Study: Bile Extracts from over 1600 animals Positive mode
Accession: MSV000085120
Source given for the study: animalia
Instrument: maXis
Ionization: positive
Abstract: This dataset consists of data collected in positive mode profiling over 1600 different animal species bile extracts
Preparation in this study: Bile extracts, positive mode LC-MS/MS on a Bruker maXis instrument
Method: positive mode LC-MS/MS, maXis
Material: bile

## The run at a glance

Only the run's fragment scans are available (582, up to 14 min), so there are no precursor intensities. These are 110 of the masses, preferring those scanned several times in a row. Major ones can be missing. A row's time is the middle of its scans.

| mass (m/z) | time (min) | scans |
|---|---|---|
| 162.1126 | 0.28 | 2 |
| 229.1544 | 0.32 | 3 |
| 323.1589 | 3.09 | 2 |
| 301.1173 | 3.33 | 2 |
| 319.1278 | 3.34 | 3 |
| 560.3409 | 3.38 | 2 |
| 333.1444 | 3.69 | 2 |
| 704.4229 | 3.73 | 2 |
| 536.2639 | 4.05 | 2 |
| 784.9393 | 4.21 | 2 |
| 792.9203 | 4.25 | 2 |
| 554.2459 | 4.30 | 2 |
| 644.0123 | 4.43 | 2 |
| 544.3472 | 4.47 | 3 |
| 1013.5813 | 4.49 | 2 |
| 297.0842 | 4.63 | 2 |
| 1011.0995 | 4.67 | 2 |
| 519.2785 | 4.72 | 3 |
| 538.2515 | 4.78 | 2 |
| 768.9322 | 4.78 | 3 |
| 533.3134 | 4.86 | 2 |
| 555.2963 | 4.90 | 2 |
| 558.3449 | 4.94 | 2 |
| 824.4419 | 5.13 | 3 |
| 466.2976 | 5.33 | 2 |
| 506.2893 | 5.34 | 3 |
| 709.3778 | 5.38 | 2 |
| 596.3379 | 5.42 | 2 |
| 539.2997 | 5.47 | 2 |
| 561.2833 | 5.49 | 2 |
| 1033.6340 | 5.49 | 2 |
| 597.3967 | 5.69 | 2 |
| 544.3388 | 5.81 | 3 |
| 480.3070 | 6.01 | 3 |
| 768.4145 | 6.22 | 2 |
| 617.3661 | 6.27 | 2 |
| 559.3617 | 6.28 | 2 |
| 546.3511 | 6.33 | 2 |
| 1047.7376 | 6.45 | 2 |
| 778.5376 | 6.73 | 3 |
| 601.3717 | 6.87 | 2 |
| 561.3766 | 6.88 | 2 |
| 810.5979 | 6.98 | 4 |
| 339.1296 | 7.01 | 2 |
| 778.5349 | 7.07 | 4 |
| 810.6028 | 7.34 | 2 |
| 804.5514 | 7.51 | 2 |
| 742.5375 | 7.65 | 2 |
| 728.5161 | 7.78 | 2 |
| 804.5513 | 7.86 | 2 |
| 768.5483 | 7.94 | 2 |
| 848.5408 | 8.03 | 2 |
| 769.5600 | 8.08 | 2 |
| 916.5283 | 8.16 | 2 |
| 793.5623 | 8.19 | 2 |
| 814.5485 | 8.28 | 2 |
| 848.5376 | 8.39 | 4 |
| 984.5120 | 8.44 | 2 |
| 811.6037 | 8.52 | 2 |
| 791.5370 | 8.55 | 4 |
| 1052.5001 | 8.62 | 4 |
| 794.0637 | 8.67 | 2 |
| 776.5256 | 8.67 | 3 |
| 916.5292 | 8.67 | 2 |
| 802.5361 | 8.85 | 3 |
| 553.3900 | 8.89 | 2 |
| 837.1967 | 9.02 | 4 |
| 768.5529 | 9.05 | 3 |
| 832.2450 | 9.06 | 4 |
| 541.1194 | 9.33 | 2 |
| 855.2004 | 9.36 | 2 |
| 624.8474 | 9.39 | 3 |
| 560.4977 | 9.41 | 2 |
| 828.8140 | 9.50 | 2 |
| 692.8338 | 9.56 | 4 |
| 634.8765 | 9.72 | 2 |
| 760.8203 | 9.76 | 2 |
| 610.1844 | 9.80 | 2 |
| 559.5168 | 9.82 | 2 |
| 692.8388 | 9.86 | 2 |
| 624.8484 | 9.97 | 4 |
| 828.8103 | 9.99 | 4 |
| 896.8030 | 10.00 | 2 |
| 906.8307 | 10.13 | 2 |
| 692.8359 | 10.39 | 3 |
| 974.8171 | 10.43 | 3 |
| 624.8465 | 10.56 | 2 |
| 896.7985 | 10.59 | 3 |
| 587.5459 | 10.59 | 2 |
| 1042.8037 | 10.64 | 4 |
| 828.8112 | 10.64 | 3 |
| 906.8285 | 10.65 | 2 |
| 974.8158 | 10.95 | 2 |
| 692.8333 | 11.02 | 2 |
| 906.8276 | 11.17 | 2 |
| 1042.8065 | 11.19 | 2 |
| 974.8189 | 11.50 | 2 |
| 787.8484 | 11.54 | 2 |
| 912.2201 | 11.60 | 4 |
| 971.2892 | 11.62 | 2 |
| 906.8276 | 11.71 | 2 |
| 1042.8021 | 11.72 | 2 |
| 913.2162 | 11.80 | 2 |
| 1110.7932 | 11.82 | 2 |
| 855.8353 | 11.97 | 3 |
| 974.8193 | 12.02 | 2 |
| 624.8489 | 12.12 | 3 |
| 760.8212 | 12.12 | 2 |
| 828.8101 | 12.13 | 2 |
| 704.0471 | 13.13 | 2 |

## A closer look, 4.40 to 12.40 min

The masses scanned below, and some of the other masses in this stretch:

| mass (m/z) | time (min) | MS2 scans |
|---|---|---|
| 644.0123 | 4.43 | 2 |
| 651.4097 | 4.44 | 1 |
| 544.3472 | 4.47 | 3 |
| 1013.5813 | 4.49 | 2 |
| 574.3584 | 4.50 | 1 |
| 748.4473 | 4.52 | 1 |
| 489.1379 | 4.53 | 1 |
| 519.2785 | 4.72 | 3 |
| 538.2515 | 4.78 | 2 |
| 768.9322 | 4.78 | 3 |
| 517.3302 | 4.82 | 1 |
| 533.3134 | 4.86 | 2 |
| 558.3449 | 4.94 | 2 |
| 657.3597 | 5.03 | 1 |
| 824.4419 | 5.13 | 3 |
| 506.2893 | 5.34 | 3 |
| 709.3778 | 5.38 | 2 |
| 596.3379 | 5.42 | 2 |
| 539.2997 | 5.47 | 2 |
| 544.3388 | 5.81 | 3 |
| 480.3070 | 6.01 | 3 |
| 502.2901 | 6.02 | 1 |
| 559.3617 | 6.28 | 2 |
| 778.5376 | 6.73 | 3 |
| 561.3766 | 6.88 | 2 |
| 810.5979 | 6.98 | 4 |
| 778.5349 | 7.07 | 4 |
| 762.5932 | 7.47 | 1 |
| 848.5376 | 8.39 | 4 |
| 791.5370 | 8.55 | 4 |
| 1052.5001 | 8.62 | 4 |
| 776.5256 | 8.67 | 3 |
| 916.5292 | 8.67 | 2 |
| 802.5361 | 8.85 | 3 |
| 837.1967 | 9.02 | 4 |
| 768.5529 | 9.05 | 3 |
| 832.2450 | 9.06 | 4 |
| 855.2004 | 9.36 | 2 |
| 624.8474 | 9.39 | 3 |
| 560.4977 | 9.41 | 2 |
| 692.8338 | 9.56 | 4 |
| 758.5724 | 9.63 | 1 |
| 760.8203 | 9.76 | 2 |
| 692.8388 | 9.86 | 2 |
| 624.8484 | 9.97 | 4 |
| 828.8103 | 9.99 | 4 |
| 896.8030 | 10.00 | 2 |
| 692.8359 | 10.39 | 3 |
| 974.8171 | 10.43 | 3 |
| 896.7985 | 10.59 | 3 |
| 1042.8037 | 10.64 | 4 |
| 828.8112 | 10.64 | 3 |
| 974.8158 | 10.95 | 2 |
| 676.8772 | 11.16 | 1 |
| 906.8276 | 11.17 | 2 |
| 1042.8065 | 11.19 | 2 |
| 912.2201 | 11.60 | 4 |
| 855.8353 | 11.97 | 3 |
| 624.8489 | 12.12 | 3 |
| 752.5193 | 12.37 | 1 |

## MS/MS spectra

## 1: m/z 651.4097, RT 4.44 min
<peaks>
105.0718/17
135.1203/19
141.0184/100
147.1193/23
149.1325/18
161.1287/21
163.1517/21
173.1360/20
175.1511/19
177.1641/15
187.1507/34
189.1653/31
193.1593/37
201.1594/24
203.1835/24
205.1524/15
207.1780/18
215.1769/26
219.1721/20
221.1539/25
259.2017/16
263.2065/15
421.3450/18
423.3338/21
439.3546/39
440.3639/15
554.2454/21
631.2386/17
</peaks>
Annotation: Tentative composition C36H59O10+. Much of the strong signal is not assigned to this ion.

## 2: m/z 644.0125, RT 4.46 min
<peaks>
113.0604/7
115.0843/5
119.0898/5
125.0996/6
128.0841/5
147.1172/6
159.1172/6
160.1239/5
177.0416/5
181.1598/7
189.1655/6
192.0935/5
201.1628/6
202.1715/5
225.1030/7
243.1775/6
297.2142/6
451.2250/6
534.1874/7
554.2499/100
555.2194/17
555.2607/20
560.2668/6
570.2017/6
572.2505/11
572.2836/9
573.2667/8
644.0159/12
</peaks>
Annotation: Fragments with one fitting formula: 159.1172 C12H15+, 147.1172 C11H15+, 113.0604 C6H9O2+. No formula scored well. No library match.

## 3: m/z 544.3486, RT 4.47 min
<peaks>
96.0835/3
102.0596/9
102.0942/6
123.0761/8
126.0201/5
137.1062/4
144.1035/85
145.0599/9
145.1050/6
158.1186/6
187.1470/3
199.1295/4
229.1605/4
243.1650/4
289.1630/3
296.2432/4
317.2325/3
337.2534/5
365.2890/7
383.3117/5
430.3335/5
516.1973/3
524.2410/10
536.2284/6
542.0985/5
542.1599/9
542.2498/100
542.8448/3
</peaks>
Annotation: Ion formula C28H50NO9+; adduct and structure open. This scan alone may not settle the call. Much of the strong signal is not assigned to this ion.

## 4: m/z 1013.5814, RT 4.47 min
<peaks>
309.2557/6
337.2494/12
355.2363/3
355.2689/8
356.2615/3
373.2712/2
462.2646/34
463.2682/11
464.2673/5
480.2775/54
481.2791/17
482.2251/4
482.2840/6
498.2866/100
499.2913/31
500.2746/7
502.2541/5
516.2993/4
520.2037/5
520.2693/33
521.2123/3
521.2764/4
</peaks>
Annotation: Tentative composition C52H89N2O13S2+. This ion alone may not settle the call.
Peak formulas, by exact mass: 355.2689 = C21H39O2S+

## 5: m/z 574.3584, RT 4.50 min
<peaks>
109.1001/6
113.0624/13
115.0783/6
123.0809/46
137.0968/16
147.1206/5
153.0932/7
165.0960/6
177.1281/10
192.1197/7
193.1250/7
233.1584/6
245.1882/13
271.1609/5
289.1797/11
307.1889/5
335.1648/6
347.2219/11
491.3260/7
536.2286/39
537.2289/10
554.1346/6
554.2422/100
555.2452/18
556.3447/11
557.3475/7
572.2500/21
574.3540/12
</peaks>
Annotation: Losses from the precursor: H2O to 556.3447. Fragments with one fitting formula: 137.0968 C9H13O+. No formula scored well. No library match.

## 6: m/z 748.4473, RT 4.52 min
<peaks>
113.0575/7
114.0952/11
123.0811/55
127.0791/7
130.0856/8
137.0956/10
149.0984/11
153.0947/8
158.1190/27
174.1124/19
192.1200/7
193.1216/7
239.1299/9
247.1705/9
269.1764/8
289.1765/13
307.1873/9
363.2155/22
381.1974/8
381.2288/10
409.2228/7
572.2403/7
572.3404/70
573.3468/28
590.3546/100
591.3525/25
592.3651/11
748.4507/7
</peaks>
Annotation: Tentative composition C37H66NO14+.
Peak formulas, by exact mass: 123.0811 = C8H11O+ | 130.0856 = C6H12NO2+ | 137.0956 = C9H13O+ | 174.1124 = C8H16NO3+ | 193.1216 = C12H17O2+ | 247.1705 = C16H23O2+ | 307.1873 = C18H27O4+ | 363.2155 = C21H31O5+ | 409.2228 = C22H33O7+ | 572.3404 = C29H50NO10+ (loss of C8H16O4) | 573.3468 = C26H53O13+ (loss of C11H13NO) | 590.3546 = C29H52NO11+ (loss of C8H14O3) | 591.3525 = C26H55O14+ (loss of C11H11N) | 592.3651 = C29H54NO11+ (loss of C8H12O3) | 748.4507 = C37H66NO14+ (precursor)

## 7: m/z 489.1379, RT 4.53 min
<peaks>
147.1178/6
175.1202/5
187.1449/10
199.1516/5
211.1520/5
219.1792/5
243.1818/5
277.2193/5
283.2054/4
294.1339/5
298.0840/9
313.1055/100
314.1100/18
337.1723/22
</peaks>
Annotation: Losses from the precursor: C6H8O6 to 313.1055. Fragments with one fitting formula: 147.1178 C11H15+. No formula scored well. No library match.

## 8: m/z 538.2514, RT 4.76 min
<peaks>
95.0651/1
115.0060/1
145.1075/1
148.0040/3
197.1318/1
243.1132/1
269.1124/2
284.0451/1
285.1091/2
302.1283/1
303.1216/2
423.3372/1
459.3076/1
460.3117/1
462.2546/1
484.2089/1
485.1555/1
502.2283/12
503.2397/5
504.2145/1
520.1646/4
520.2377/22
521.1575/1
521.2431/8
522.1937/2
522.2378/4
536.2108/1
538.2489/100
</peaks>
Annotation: Losses from the precursor: 2 H2O to 502.2283. Candidate ion formulas, none certain: C30H34F2N3O4+ 0.17. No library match.

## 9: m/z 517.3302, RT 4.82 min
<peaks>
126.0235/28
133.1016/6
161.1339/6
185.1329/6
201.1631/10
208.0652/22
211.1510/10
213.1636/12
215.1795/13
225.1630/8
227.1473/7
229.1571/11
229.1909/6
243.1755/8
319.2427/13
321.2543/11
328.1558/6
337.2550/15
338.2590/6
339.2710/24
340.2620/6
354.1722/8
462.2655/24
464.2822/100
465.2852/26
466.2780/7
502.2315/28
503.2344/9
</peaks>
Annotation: Taurodeoxycholic acid, CC(CCC(=O)NCCS(=O)(=O)O)C1CCC2C3CCC4CC(O)CCC4(C)C3CC(O)C12C or a close isomer (C26H45NO6S, [M+NH4]+).
Structure candidates for C26H45NO6S [M+NH4]+, most likely first: Taurodeoxycholic acid, CC(CCC(=O)NCCS(=O)(=O)O)C1CCC2C3CCC4CC(O)CCC4(C)C3CC(O)C12C 0.48 | CC(CCC(=O)NCCS(=O)(=O)O)C1CCC2C3C(O)CC4CCCCC4(C)C3CC(O)C12C 0.10 | CC(CCC=O)C1CCC2C3CCC4CC(O)(NCCS(=O)(=O)O)CCC4(C)C3CC(O)C12C 0.08 | other 0.34
Peak formulas, by exact mass: 133.1016 = C10H13+ | 185.1329 = C14H17+ | 201.1631 = C15H21+ | 208.0652 = C7H14NO4S+ | 211.1510 = C13H23S+ | 213.1636 = C16H21+ | 215.1795 = C16H23+ | 225.1630 = C17H21+ | 227.1473 = C13H23OS+ | 229.1571 = C16H21O+ | 229.1909 = C12H25N2O2+ | 328.1558 = C16H26NO4S+ (loss of C10H23NO2) | 339.2710 = C21H39OS+ (loss of C5H10N2O5) | 340.2620 = C23H34NO+ | 464.2822 = C26H42NO4S+ (loss of 2 H2O + NH3)

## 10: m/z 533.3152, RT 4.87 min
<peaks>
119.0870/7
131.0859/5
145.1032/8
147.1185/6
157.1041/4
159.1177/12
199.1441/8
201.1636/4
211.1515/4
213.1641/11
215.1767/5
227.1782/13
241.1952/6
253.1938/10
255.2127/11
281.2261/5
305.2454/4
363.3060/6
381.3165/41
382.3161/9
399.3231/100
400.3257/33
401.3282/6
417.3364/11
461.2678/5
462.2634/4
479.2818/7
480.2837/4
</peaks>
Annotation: Ion formula C27H49O8S+; adduct and structure open. Much of the strong signal is not assigned to this ion.

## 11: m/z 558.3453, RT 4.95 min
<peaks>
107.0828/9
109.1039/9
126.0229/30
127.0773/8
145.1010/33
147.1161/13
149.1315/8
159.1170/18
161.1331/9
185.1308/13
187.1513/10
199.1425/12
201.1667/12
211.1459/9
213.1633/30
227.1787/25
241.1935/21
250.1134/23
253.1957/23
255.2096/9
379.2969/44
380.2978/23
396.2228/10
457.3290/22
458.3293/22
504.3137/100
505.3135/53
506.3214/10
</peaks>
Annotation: [M+H]+ of C29H51NO7S; a weak lead is CC(CCCC(C)C1CCC2C3C(O)CC4CC(O)CCC4(C)C3CC(O)C12C)C(=O)NCCS(=O)(=O)O or something close to it.
Structure candidates for C29H51NO7S [M+H]+, most likely first: CC(CCCC(C)C1CCC2C3C(O)CC4CC(O)CCC4(C)C3CC(O)C12C)C(=O)NCCS(=O)(=O)O 0.40 | CC(CCCC(C)C1CCC2C3C(O)CC4CC(O)CC(O)C4(C)C3CCC12C)C(=O)NCCS(=O)(=O)O 0.06 | other 0.54
Peak formulas, by exact mass: 126.0229 = C2H8NO3S+ | 145.1010 = C11H13+ | 147.1161 = C11H15+ | 149.1315 = C11H17+ | 159.1170 = C12H15+ | 161.1331 = C12H17+ | 185.1308 = C14H17+ | 187.1513 = C11H23S+ | 201.1667 = C12H25S+ | 211.1459 = C16H19+ | 213.1633 = C16H21+ | 227.1787 = C17H23+ | 241.1935 = C18H25+ | 253.1957 = C19H25+ | 255.2096 = C19H27+ | 379.2969 = C27H39O+ | 396.2228 = C21H34NO4S+ (loss of C8H18O3) | 457.3290 = C29H45O4+ | 504.3137 = C29H46NO4S+ (loss of 3 H2O)

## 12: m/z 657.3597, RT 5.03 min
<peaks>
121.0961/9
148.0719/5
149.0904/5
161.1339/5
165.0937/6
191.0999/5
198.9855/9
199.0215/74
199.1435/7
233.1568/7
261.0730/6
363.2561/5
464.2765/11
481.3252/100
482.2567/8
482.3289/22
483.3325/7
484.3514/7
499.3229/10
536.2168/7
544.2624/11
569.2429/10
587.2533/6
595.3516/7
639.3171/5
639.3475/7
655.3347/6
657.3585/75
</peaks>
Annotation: Tentative composition C35H54NaO10+.
Peak formulas, by exact mass: 199.0215 = C6H8NaO6+ | 261.0730 = C12H14NaO5+ | 481.3252 = C29H46NaO4+ (loss of C6H8O6) | 595.3516 = C32H51O10+ (loss of C3H3Na) | 639.3475 = C35H52NaO9+ (loss of H2O) | 657.3585 = C35H54NaO10+ (precursor)

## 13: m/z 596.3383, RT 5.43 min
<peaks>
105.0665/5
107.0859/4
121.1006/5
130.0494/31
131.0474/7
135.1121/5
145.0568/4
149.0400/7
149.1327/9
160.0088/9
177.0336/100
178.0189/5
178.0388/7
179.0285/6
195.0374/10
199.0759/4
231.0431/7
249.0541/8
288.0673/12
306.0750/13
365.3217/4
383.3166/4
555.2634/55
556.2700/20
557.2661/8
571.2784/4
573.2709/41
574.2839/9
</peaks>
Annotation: Ion C30H50N3O7S+, likely [M+H]+ of C30H49N3O7S; structure open. This scan alone may not settle the call.
Structure candidates for C30H49N3O7S [M+H]+, most likely first: CC(C)=CCCC(C)=CCCC(C)=CCCC(C)=CCS(=O)CC(NC(=O)CCC(N)C(=O)O)C(=O)NCC(=O)O (in silico) 0.17 | other 0.83
Peak formulas, by exact mass: 105.0665 = C3H9N2O2+ | 121.1006 = C9H13+ | 130.0494 = C5H8NO3+ | 135.1121 = C5H15N2O2+ | 149.1327 = C11H17+

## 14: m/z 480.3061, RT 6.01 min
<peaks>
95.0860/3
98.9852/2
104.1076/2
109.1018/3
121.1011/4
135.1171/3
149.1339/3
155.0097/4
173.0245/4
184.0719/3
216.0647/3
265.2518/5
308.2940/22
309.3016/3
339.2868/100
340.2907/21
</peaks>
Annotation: LPE 18:1, C23H46NO7P, [M+H]+; lysophosphatidylethanolamine by its class-specific fragments. Double-bond position and branching are not determined.
Peak formulas, by exact mass: 265.2518 = C18H33O+ | 308.2940 = C20H38NO+ (loss of C3H9O6P) | 339.2868 = C21H39O3+ (loss of C2H8NO4P)

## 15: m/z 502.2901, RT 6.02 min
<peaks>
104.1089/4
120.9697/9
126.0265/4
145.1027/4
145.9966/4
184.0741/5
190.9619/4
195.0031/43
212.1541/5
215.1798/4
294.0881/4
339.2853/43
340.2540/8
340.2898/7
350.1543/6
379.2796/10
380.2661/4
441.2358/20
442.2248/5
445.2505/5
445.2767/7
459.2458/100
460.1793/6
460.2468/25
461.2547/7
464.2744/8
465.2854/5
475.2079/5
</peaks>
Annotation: Comes out with scan 14, and together they fit one molecule, C23H46NO7P, as [M+H]+ there and [M+Na]+ here. Level 3: C23H46NO7P | [M+Na]+ | LPE 18:1 or isomer.
Peak formulas, by exact mass: 120.9697 = C2H2O4P+ | 145.9966 = C2H6NNaO3P+ | 195.0031 = C3H9NaO6P+ | 339.2853 = C19H40NaO3+ (loss of C4H6NO4P) | 379.2796 = C21H40NaO4+ (loss of C2H6NO3P) | 441.2358 = C21H39NaO6P+ (loss of C2H7NO) | 459.2458 = C21H41NaO7P+ (loss of C2H5N)

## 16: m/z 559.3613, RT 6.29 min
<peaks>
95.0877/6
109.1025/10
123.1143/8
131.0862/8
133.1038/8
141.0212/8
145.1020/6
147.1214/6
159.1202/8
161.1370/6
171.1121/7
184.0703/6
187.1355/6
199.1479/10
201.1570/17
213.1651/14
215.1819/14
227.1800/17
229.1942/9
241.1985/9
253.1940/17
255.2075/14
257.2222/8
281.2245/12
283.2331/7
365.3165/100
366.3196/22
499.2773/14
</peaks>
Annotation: Ion formula C33H51O7+; adduct and structure open.
Peak formulas, by exact mass: 131.0862 = C10H11+ | 145.1020 = C11H13+ | 199.1479 = C15H19+ | 213.1651 = C16H21+ | 227.1800 = C17H23+ | 229.1942 = C17H25+ | 253.1940 = C19H25+ | 281.2245 = C21H29+ | 365.3165 = C27H41+ (loss of C6H10O7)

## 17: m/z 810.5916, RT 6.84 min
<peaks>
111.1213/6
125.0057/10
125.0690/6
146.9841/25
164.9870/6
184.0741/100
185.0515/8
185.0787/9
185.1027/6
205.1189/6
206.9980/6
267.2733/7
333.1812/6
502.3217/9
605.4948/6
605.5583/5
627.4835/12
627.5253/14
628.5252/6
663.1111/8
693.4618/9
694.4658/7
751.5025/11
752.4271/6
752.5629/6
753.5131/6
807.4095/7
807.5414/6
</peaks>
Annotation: Probably PC 38:4, C46H84NO8P, as [M+H]+. This scan alone may not settle the call.
Peak formulas, by exact mass: 146.9841 = C4H4O4P+ | 333.1812 = C16H30O5P+ | 605.5583 = C36H78O4P+ | 752.5629 = C43H79NO7P+ (loss of C3H6O)

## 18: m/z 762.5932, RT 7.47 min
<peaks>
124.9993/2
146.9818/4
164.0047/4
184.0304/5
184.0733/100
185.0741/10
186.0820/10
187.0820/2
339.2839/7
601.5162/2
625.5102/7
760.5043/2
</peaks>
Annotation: Ion C42H85NO8P+, likely [M+H]+ of C42H84NO8P; structure open.
Peak formulas, by exact mass: 184.0733 = C5H15NO4P+ | 625.5102 = C34H74O7P+ (loss of C8H11NO)

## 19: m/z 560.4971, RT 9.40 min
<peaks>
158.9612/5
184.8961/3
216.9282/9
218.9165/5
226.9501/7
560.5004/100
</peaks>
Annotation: Reads as inorganic or metal-containing ion. This scan alone may not settle the call.

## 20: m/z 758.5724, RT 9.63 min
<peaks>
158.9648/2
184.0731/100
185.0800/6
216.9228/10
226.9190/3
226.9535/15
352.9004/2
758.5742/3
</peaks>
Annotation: Ion C42H81NO8P+, likely [M+H]+ of C42H80NO8P; structure open.
Peak formulas, by exact mass: 184.0731 = C5H15NO4P+ | 185.0800 = C9H13O4+ | 758.5742 = C42H81NO8P+ (precursor)

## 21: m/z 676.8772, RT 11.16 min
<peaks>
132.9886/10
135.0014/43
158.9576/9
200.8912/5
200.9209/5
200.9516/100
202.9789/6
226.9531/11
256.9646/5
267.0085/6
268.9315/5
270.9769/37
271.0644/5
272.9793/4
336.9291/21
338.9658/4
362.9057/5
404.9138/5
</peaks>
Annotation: Reads as inorganic or metal-containing ion.

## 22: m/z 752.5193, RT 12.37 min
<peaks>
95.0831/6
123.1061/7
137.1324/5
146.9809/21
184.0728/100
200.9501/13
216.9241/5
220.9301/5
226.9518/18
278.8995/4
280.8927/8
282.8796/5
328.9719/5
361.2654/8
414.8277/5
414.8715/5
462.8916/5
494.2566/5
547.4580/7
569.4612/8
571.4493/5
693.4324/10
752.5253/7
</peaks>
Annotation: Probably PC 34:5, C42H74NO8P, as [M+H]+.
Peak formulas, by exact mass: 137.1324 = C10H17+ | 184.0728 = C5H15NO4P+ | 752.5253 = C42H75NO8P+ (precursor)

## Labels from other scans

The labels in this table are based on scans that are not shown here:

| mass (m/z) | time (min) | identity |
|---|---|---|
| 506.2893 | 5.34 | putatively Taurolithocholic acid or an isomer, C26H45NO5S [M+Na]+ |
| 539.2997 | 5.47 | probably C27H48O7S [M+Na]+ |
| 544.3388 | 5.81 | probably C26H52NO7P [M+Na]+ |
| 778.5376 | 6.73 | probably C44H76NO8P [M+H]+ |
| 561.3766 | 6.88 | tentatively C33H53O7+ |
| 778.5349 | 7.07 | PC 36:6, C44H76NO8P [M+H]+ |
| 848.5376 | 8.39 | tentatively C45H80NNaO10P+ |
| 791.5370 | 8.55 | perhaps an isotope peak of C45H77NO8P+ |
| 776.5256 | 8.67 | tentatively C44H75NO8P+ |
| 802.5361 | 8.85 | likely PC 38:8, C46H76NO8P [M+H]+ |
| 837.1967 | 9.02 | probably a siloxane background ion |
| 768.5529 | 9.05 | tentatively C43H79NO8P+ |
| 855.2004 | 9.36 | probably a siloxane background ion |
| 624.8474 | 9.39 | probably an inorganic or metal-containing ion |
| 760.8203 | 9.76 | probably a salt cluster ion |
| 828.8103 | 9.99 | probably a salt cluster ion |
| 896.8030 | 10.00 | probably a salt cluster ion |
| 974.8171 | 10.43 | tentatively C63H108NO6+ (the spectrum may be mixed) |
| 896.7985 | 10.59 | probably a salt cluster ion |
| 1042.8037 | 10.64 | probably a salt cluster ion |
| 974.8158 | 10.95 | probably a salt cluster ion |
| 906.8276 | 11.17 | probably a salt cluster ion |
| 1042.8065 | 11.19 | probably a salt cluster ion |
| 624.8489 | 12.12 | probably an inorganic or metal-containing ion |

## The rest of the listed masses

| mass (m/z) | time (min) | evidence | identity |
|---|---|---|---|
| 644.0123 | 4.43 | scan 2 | unknown |
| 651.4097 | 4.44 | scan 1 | tentatively C36H59O10+ (the spectrum may be mixed) |
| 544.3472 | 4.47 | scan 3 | probably C28H50NO9+ (the spectrum may be mixed) |
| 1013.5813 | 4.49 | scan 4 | tentatively C52H89N2O13S2+ |
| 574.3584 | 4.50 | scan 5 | unknown |
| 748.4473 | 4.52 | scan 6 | tentatively C37H66NO14+ |
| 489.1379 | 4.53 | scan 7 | unknown |
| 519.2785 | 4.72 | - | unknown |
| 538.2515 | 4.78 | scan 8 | unknown |
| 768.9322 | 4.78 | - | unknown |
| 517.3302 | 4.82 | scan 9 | Taurodeoxycholic acid or an isomer, C26H45NO6S [M+NH4]+ |
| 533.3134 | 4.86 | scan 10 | probably C27H49O8S+ (the spectrum may be mixed) |
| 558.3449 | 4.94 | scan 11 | tentatively CC(CCCC(C)C1CCC2C3C(O)CC4CC(O)CCC4(C)C3CC(O)C12C)C(=O)NCCS(=O)(=O)O or an isomer, C29H51NO7S [M+H]+ |
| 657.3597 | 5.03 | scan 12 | tentatively C35H54NaO10+ |
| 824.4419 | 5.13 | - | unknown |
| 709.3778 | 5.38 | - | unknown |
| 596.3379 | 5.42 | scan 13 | probably C30H49N3O7S [M+H]+ |
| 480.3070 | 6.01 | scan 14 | LPE 18:1, C23H46NO7P [M+H]+ |
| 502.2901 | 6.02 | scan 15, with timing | probably [M+Na]+ of the molecule that gives 480.3070 (LPE 18:1) |
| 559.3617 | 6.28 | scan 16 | C33H51O7+ |
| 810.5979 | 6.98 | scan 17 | likely PC 38:4, C46H84NO8P [M+H]+ |
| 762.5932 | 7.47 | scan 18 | probably C42H84NO8P [M+H]+ |
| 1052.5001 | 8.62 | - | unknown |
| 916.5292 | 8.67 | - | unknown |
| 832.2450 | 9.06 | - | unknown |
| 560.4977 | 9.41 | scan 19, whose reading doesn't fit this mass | unknown |
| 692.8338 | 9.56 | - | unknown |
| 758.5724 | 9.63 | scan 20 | probably C42H80NO8P [M+H]+ |
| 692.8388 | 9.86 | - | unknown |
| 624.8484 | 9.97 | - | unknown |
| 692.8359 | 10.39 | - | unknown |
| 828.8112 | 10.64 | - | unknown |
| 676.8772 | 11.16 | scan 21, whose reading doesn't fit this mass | unknown |
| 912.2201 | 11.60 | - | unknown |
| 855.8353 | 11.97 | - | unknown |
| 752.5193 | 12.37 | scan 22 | likely PC 34:5, C42H74NO8P [M+H]+ |

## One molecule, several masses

- At 6.01 min, 2 masses probably come from one molecule, LPE 18:1 (C23H46NO7P): 480.3070 [M+H]+ and 502.2901 [M+Na]+.